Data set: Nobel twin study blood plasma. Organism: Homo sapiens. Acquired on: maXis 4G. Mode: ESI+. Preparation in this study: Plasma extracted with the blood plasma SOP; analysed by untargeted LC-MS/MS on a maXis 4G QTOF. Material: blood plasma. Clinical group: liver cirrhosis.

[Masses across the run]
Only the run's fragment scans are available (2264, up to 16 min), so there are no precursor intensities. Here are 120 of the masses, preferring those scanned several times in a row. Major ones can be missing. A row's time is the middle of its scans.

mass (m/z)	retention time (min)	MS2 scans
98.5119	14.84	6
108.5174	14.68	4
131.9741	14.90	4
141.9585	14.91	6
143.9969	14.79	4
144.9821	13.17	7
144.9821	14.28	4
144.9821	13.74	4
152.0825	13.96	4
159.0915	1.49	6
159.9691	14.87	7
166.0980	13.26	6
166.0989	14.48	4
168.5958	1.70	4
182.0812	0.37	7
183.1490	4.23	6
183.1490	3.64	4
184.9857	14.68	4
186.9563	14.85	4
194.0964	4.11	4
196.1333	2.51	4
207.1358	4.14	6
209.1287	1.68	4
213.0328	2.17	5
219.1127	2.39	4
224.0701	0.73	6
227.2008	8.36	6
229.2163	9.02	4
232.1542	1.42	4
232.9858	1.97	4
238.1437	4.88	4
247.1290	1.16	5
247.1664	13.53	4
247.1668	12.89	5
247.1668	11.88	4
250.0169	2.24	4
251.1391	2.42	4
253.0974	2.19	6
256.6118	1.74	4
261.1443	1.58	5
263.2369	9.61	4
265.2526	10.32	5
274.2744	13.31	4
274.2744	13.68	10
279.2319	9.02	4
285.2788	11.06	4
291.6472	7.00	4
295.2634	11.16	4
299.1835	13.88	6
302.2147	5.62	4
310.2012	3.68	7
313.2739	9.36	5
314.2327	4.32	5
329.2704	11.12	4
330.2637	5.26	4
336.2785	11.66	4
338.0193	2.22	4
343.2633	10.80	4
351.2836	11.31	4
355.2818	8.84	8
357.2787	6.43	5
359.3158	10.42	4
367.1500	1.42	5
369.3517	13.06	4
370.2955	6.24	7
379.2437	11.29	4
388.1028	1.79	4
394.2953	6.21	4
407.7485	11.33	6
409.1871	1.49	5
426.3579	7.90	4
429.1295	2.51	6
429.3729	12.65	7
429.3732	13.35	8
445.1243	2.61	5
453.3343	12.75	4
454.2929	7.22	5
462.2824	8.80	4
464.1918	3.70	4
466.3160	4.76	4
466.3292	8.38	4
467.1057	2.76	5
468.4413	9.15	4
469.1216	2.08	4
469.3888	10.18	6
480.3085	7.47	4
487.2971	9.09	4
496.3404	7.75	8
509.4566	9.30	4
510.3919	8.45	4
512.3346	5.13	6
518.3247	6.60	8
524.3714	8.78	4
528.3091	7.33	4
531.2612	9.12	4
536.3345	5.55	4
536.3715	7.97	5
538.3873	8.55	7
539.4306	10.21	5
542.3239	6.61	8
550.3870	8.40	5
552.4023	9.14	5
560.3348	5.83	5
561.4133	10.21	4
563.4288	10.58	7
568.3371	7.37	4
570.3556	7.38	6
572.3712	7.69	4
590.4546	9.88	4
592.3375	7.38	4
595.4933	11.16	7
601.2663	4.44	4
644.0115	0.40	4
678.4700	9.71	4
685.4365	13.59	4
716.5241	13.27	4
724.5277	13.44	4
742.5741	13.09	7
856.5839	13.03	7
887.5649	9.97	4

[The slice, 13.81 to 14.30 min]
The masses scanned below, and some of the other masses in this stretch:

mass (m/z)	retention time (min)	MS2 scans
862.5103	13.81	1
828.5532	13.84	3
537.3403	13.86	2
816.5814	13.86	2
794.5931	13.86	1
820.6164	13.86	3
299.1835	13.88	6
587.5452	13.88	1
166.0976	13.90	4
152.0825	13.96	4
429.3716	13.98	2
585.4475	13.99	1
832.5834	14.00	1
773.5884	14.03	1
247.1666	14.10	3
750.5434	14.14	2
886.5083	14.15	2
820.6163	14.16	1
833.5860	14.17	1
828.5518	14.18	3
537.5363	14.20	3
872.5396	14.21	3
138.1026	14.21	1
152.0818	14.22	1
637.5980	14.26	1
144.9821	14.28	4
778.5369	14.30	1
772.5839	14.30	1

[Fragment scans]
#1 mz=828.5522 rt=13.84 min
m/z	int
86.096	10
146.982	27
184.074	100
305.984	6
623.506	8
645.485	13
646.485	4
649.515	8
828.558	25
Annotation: Ion formula probably C46H80NNaO8P+.
Fragment ions: 86.096 C5H12N+; 146.982 C2H5NaO4P+; 828.558 precursor

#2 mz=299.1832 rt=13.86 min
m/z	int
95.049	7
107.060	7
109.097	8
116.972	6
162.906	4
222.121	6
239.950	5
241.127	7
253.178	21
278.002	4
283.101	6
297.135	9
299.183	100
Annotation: Losses from the precursor: CH2O2 to 253.178. Fragments with one fitting formula: 107.060 C6H7N2+. No formula scored well. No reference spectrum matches.

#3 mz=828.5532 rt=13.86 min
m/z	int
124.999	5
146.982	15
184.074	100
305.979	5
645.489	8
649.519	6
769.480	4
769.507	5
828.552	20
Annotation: Probably PC 40:9, C48H78NO8P, as [M+H]+.
Fragment ions: 124.999 C2H6O4P+; 184.074 C5H15NO4P+; 649.519 C43H69O4+; 769.480 C45H70O8P+; 828.552 precursor

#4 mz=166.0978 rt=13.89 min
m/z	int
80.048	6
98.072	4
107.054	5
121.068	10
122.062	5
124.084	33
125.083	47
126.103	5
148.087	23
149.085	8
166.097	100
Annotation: Likely formula C8H11N3O ([M+H]+, ion C8H12N3O+).
Candidates for C8H11N3O [M+H]+, with the chance of each: N-(4,6-dimethylpyrimidin-2-yl)acetamide, CC(=O)Nc1nc(C)cc(C)n1 0.35; N-(2,4-diaminophenyl)acetamide, CC(=O)Nc1ccc(N)cc1N 0.05; other 0.60
Fragment ions: 98.072 C4H8N3+; 148.087 C8H10N3+; 166.097 precursor

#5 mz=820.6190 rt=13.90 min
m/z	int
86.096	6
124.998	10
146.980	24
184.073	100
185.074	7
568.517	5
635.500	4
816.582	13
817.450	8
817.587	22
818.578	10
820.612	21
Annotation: Probably PC O-40:6, C48H86NO7P, as [M+H]+. A better scan would help confirm this.
Fragment ions: 86.096 C5H12N+; 184.073 C5H15NO4P+; 635.500 C35H72O7P+; 820.612 precursor

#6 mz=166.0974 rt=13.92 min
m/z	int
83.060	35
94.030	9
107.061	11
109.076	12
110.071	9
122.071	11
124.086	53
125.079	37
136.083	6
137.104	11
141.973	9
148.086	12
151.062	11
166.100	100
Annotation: Losses from the precursor: H2O to 148.086, C2H2O to 124.086. Fragments with one fitting formula: 124.086 C6H10N3+, 122.071 C6H8N3+, 109.076 C6H9N2+, 107.061 C6H7N2+, 83.060 C4H7N2+. No formula scored well. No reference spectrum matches.

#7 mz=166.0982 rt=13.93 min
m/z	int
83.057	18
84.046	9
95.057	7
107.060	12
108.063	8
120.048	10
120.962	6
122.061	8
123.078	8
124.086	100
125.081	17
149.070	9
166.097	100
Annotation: The ion is C8H12N3O+. A better scan would help confirm this.

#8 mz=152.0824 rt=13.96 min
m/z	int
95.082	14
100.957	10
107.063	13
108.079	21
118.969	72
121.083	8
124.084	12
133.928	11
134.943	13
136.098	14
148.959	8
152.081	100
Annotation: Ion formula probably C7H10N3O+. A better scan would help confirm this.

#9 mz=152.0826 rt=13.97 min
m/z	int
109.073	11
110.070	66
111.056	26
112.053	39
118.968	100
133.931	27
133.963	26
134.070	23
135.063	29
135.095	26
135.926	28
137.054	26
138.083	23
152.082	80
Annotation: Ion formula probably C7H10N3O+. A better scan would help confirm this.

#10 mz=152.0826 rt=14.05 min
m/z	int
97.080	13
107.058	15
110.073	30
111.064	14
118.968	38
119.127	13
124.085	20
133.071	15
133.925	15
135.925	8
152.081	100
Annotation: Ion formula probably C7H10N3O+. A better scan would help confirm this.

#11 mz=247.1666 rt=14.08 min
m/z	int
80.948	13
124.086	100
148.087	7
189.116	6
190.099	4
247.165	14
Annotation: Ion formula probably C12H19N6+. A better scan would help confirm this.
Fragment ions: 124.086 C6H10N3+; 148.087 C8H10N3+; 247.165 precursor

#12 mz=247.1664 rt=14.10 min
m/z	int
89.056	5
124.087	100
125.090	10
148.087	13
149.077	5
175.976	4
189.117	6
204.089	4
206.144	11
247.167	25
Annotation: The ion is C12H19N6+. A better scan would help confirm this.
Fragment ions: 124.087 C6H10N3+; 148.087 C8H10N3+; 247.167 precursor

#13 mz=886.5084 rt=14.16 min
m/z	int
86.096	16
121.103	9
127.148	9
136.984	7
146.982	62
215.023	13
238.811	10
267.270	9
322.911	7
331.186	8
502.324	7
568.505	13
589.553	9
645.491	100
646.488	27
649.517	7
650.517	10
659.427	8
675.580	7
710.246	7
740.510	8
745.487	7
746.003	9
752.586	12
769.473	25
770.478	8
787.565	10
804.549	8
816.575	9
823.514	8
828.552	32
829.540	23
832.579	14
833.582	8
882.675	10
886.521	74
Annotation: Fragments with one fitting formula: 127.148 C9H19+, 86.096 C5H12N+. No formula scored well. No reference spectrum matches.

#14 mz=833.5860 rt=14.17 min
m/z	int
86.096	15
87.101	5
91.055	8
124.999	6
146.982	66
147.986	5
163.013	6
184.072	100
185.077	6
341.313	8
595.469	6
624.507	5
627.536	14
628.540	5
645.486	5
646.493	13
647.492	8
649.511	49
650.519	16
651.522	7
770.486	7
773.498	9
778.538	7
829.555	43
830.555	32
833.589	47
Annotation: Probably PC 40:7, C48H82NO8P, as [M+H]+. What was isolated is the M+1 isotope of that ion.

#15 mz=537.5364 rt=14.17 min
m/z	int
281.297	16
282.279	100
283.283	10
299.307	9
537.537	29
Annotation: [M+H]+ of C34H68N2O2; a weak lead is N-[2-(hexadecanoylamino)ethyl]hexadecanamide, CCCCCCCCCCCCCCCC(=O)NCCNC(=O)CCCCCCCCCCCCCCC or something close to it.
Fragment ions: 282.279 C18H36NO+; 537.537 precursor

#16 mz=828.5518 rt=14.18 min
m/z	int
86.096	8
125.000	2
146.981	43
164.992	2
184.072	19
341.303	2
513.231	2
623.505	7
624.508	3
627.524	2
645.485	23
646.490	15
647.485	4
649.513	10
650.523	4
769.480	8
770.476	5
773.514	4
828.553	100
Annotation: A weak lead: PC 38:6, C46H80NO8P, [M+Na]+.
Fragment ions: 86.096 C5H12N+; 146.981 C2H5NaO4P+; 164.992 C2H7NaO5P+; 650.523 C37H74NNaO4P+; 828.553 precursor

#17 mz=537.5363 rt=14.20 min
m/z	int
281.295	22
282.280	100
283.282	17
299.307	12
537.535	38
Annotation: Ion formula probably C34H69N2O2+. A better scan would help confirm this.

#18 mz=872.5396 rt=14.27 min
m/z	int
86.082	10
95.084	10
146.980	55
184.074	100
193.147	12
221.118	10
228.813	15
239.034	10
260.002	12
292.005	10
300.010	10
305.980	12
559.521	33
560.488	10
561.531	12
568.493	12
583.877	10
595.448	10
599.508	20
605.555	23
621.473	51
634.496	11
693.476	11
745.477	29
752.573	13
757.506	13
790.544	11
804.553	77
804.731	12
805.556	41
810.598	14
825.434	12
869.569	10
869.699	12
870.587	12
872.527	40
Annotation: Ion formula probably C47H80NNaO10P+. Another ion of the same compound would help confirm this.
Fragment ions: 146.980 C3HNO6+•; 193.147 C12H19NO+•; 221.118 C13H17O3+; 560.488 C32H66NO6+; 568.493 C34H66NO5+; 621.473 C37H65O7+

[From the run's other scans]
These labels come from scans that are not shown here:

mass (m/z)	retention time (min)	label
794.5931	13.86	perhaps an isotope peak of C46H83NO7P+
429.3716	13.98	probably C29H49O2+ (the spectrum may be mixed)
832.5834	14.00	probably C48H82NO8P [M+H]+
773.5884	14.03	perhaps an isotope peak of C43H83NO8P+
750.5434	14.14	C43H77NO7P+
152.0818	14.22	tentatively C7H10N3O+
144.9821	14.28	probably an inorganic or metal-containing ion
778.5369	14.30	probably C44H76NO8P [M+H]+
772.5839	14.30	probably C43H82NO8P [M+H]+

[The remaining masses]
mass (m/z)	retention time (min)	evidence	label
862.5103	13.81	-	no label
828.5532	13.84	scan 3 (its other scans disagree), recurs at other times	likely PC 40:9, C48H78NO8P [M+H]+ (perhaps background, or a peak's tail)
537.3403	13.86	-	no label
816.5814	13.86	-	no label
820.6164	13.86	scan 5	likely PC O-40:6, C48H86NO7P [M+H]+
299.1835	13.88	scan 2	no label
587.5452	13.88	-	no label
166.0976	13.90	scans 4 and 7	probably C8H11N3O [M+H]+
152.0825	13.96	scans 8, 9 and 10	tentatively C7H10N3O+
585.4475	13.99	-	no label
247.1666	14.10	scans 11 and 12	tentatively C12H19N6+
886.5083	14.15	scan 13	no label
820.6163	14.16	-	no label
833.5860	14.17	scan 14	perhaps an isotope peak of C48H83NO8P+
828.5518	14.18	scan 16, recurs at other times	tentatively PC 38:6, C46H80NO8P [M+Na]+ (perhaps background, or a peak's tail)
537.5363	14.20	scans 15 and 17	tentatively N-[2-(hexadecanoylamino)ethyl]hexadecanamide or an isomer, C34H68N2O2 [M+H]+, usually a lab contaminant
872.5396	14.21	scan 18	tentatively C47H80NNaO10P+
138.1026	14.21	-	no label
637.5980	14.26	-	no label